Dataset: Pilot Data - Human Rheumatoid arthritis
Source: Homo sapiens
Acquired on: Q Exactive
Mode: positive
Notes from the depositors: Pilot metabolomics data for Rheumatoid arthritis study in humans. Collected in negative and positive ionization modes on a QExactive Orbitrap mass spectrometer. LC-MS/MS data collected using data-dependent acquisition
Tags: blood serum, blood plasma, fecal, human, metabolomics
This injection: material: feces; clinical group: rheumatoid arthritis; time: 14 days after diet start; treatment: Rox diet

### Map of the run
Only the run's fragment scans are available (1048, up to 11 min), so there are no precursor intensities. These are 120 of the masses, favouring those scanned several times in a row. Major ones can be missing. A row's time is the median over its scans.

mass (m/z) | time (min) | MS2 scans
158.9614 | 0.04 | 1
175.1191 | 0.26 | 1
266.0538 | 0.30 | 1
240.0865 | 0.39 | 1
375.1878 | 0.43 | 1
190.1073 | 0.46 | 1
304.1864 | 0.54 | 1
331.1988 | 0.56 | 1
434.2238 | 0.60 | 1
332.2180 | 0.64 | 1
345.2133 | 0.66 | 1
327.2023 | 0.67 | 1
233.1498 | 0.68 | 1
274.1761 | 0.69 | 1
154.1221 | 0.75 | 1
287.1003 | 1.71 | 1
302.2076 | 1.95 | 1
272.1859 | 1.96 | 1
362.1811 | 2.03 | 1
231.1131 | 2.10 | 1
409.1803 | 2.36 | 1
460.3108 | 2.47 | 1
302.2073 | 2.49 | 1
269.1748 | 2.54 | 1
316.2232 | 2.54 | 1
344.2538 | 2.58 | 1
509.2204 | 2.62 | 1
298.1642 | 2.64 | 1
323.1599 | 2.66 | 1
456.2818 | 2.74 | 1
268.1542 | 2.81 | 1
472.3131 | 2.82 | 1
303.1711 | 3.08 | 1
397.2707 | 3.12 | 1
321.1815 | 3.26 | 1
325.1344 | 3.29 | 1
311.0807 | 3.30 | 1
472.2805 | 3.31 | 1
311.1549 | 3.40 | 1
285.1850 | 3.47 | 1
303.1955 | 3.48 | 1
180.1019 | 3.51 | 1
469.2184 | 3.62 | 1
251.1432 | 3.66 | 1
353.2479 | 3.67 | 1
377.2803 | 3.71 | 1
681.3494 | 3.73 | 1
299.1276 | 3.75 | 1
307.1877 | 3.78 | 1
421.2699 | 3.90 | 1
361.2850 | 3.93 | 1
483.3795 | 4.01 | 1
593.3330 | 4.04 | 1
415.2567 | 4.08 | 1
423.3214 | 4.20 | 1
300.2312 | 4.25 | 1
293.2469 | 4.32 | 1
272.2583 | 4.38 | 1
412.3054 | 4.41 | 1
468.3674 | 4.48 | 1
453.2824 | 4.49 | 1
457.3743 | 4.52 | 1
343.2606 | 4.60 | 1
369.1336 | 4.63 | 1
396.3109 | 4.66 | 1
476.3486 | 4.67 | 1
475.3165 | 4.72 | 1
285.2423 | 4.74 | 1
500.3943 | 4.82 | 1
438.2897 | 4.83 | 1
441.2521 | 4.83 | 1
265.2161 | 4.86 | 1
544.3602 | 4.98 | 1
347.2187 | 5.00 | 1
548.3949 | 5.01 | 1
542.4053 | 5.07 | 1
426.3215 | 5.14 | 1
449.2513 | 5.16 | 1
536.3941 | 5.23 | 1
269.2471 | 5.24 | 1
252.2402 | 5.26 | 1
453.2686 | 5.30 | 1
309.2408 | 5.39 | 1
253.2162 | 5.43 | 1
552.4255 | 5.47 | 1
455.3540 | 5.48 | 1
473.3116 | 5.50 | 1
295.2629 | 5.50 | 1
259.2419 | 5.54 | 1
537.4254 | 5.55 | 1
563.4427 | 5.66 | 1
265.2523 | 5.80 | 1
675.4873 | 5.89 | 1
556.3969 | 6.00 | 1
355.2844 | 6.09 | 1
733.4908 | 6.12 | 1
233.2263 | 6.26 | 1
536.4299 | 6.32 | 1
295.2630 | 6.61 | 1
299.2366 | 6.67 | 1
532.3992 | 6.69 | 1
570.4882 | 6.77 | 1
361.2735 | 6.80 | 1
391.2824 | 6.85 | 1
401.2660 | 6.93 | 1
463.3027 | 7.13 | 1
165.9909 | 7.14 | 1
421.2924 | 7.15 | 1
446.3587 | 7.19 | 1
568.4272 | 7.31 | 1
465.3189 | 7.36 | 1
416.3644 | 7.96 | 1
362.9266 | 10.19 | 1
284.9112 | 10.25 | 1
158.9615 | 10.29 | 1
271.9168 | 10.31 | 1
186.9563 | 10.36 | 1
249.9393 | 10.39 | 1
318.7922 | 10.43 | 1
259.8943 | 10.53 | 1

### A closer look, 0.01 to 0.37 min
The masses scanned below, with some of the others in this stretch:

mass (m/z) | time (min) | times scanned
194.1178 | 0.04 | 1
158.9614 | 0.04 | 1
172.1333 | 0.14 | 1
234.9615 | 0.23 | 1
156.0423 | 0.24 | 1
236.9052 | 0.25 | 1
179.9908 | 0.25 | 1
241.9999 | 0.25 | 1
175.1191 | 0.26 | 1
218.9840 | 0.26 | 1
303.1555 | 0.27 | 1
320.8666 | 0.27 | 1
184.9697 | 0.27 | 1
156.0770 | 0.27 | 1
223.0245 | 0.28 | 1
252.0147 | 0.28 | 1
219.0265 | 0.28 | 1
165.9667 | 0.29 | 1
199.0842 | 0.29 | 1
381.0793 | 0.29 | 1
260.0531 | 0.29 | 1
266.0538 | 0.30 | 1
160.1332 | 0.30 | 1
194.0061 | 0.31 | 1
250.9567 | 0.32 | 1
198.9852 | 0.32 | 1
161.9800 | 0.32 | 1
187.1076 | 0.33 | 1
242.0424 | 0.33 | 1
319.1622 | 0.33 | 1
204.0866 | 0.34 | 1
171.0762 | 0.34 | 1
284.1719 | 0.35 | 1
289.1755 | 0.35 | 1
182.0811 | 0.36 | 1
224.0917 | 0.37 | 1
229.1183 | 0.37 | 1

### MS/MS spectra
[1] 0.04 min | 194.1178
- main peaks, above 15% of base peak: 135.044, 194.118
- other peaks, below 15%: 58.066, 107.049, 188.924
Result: Tentatively (4-carboxyphenyl)methyl-trimethylazanium, C[N+](C)(C)Cc1ccc(C(=O)O)cc1 (C11H16NO2, [M]+).
Candidates for C11H16NO2 [M]+, with the chance of each:
0.58 (4-carboxyphenyl)methyl-trimethylazanium, C[N+](C)(C)Cc1ccc(C(=O)O)cc1
0.06 (3-carboxyphenyl)methyl-trimethylazanium, C[N+](C)(C)Cc1cccc(C(=O)O)c1
0.36 not listed

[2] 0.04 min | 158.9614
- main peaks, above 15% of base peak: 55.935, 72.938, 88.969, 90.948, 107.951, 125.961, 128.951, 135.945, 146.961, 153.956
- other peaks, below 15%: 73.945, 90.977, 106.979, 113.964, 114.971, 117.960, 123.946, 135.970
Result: Likely salt cluster ion.

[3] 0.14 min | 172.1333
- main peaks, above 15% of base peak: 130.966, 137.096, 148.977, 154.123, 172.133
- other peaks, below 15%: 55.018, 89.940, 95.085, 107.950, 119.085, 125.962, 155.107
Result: Tentatively gabapentin, NCC1(CC(=O)O)CCCCC1 or a related isomer (C9H17NO2, [M+H]+).
Candidates for C9H17NO2 [M+H]+, with the chance of each:
0.39 gabapentin, NCC1(CC(=O)O)CCCCC1
0.61 not listed

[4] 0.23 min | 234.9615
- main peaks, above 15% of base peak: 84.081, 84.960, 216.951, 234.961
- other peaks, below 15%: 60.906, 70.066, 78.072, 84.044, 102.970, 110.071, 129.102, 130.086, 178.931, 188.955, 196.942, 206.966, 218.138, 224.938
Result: Likely inorganic or metal-containing ion. This scan alone may not settle the call.

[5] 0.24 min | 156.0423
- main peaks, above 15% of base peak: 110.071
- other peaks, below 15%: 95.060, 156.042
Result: Unknown.

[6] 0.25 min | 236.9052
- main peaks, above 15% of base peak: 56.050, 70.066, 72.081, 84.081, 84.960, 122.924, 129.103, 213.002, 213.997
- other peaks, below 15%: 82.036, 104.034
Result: No annotation.

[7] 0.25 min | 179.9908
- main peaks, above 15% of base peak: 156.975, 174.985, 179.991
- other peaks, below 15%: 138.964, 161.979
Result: Likely inorganic or metal-containing ion.

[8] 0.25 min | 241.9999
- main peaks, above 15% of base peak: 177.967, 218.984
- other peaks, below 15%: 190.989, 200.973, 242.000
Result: Likely inorganic or metal-containing ion.

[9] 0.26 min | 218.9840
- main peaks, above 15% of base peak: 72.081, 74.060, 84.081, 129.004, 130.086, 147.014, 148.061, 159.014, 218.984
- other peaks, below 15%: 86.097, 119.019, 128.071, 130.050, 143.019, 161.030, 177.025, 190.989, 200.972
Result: Ion formula probably C7H4N2NaO3S+. This spectrum alone may not be enough to confirm it. Much of the strong signal is not assigned to this ion.

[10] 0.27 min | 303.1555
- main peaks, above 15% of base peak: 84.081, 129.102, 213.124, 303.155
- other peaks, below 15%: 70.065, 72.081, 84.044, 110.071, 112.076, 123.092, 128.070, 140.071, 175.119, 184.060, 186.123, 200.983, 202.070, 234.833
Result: Ranked ion formulas (unconfirmed): C13H23N2O6+, score 0.10. Neutral losses: C6H12O6 to 123.092. Low-mass fragments fit 129.102 C6H13N2O+, 123.092 C7H11N2+, 84.081 C5H10N+, 72.081 C4H10N+, 70.065 C4H8N+. Possible markers: 84.081 (lysine or pipecolate immonium).

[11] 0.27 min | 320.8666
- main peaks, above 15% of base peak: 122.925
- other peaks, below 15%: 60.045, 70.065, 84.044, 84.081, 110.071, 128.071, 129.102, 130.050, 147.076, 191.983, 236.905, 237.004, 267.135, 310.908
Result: Low-mass fragments fit 110.071 C5H8N3+, 84.081 C5H10N+, 70.065 C4H8N+.

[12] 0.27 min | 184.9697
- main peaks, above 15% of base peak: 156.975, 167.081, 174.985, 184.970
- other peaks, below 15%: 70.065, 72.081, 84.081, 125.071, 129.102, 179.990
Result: Neutral losses: CO to 156.975.

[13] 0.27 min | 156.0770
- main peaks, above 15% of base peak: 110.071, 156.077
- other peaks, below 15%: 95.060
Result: Best structure, with high confidence: histidine, NC(Cc1c[nH]cn1)C(=O)O (C6H9N3O2, [M+H]+). Likely class: Carboxylic acids and derivatives.
Candidates for C6H9N3O2 [M+H]+, with the chance of each:
0.91 histidine, NC(Cc1c[nH]cn1)C(=O)O
0.09 not listed

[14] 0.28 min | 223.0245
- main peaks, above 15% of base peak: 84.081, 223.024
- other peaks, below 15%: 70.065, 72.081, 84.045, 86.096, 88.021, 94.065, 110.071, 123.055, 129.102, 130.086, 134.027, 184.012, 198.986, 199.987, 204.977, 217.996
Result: Low-mass fragments fit 123.055 C6H7N2O+.

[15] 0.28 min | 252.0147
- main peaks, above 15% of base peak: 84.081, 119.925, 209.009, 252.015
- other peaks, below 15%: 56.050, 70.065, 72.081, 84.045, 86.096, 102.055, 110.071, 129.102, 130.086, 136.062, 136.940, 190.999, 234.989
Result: Neutral losses: HNCO to 209.009.

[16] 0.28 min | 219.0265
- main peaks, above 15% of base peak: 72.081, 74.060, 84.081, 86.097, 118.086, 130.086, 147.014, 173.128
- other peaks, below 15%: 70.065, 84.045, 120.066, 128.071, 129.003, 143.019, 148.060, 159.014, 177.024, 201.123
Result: Low-mass fragments fit 84.045 C4H6NO+, 74.060 C3H8NO+, 70.065 C4H8N+.

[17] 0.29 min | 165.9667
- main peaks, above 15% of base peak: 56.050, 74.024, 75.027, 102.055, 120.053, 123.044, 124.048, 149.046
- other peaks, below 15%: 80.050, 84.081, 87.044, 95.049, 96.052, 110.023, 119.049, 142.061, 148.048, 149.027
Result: No annotation.

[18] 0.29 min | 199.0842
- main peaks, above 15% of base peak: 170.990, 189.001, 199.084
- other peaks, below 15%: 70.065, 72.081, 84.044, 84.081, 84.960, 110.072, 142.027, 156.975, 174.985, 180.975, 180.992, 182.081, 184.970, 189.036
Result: Low-mass fragments fit 110.072 C5H8N3+, 84.081 C5H10N+, 72.081 C4H10N+, 70.065 C4H8N+.

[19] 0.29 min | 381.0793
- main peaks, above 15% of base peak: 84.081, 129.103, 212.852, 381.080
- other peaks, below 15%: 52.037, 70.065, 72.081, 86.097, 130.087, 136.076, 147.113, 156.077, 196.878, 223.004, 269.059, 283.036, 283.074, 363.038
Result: Low-mass fragments fit 147.113 C6H15N2O2+, 136.076 C8H10NO+, 130.087 C6H12NO2+, 129.103 C6H13N2O+, 84.081 C5H10N+. Possible markers: 84.081 (lysine or pipecolate immonium).

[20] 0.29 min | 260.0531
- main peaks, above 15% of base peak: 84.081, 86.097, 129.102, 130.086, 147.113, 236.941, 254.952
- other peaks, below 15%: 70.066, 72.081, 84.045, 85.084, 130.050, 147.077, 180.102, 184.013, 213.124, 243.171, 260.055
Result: Ion formula probably C6H15NO8P+. This spectrum alone may not be enough to confirm it. Much of the strong signal is not assigned to this ion.

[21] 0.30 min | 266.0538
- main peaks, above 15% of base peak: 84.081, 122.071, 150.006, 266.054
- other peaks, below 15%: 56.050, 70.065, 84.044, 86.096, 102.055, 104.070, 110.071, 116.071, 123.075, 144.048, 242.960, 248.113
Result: Ranked ion formulas (unconfirmed): C7H13N3O6P+, score 0.19. Low-mass fragments fit 122.071 C6H8N3+, 116.071 C5H10NO2+, 86.096 C5H12N+, 84.081 C5H10N+, 70.065 C4H8N+. Possible markers: 84.081 (lysine or pipecolate immonium).

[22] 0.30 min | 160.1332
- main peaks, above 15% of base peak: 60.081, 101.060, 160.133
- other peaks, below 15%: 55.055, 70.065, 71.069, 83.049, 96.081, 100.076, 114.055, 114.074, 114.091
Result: The ion is C8H18NO2+.

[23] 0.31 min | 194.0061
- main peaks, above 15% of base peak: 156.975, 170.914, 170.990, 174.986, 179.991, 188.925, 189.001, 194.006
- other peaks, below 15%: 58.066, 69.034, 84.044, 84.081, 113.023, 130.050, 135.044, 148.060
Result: Low-mass fragments fit 113.023 C5H5O3+, 69.034 C4H5O+.

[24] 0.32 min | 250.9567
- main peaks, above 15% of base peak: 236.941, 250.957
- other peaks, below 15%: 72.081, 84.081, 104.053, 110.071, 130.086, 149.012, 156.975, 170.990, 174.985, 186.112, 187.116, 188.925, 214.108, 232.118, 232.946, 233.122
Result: Neutral losses: H2O to 232.946, HPO3 to 170.990.

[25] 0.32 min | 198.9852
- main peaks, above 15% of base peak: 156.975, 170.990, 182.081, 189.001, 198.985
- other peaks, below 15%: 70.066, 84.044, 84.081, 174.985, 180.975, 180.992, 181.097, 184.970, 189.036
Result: Reads as calcium adduct ion (CaC5H7N2O2S+).

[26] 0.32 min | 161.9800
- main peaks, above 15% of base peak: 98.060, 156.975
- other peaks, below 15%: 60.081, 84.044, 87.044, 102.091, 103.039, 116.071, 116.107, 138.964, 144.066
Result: Unassigned.

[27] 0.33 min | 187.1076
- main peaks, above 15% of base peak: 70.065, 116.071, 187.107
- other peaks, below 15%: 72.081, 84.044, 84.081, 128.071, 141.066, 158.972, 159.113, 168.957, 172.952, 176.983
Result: [M+H]+ of C8H14N2O3; probably Alanyl-proline, CC(N)C(=O)N1CCCC1C(=O)O or a near isomer.

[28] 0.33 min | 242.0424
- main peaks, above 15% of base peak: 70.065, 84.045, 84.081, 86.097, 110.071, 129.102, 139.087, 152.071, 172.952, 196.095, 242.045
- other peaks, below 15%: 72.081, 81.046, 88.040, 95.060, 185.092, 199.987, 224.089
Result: The ion is C8H13KNO5+. Another ion of the same compound would help confirm this.

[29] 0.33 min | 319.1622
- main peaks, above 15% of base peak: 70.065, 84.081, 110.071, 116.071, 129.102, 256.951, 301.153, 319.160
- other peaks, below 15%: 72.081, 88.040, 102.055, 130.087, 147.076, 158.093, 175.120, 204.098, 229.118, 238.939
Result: Ion formula probably C12H23N4O6+. This scan alone may not settle the call.

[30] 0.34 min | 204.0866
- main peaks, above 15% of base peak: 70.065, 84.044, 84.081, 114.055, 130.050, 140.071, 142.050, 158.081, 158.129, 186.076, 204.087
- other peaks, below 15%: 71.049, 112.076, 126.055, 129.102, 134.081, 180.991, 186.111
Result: Likely formula C8H13NO5 ([M+H]+, ion C8H14NO5+).

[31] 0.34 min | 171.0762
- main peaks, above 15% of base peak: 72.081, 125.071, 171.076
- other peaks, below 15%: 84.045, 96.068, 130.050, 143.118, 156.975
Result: Likely formula C7H10N2O3 ([M+H]+, ion C7H11N2O3+).
Candidates for C7H10N2O3 [M+H]+, with the chance of each:
0.41 1-methyl-5-imidazolelactic acid, Cn1cncc1CC(O)C(=O)O
0.59 not listed

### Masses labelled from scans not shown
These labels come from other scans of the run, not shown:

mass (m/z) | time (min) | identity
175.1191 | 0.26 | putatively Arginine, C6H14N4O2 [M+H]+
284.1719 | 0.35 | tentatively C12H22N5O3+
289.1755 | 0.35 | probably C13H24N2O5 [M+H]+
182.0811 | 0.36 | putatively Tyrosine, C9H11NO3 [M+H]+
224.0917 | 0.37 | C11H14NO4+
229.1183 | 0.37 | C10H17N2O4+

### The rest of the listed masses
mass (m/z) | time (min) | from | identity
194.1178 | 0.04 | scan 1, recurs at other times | tentatively (4-carboxyphenyl)methyl-trimethylazanium, C11H16NO2 [M]+, usually a lab contaminant (perhaps background, or a peak's tail)
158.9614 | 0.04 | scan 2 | probably a salt cluster ion
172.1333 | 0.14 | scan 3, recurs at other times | tentatively gabapentin or an isomer, C9H17NO2 [M+H]+ (perhaps background, or a peak's tail)
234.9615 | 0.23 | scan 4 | probably an inorganic or metal-containing ion
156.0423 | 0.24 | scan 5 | unknown
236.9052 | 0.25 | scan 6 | unknown
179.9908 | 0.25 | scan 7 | probably an inorganic or metal-containing ion
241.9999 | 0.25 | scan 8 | probably an inorganic or metal-containing ion
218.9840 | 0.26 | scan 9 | tentatively C7H4N2NaO3S+ (the spectrum may be mixed)
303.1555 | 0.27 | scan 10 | unknown
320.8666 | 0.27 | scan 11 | unknown
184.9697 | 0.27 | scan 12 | unknown
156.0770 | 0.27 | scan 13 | histidine, C6H9N3O2 [M+H]+
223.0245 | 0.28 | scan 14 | unknown
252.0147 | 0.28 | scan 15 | unknown
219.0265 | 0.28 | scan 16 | unknown
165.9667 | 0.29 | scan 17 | unknown
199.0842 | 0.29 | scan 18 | unknown
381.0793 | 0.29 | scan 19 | unknown
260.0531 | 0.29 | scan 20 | tentatively C6H15NO8P+ (the spectrum may be mixed)
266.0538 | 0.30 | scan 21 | unknown
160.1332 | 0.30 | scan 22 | C8H18NO2+
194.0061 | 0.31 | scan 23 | unknown
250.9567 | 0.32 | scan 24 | unknown
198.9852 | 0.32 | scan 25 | probably a calcium adduct ion
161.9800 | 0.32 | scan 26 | unknown
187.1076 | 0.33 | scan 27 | likely Alanyl-proline or an isomer, C8H14N2O3 [M+H]+
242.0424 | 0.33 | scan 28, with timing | probably [M+K]+ of the molecule that gives 204.0866 (C8H13NO5)
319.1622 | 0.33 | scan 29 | tentatively C12H23N4O6+
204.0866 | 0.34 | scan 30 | probably C8H13NO5 [M+H]+
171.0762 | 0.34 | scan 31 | probably C7H10N2O3 [M+H]+

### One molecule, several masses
- At 0.34 min, 2 masses probably come from one molecule, C8H13NO5: 204.0866 [M+H]+ and 242.0424 [M+K]+.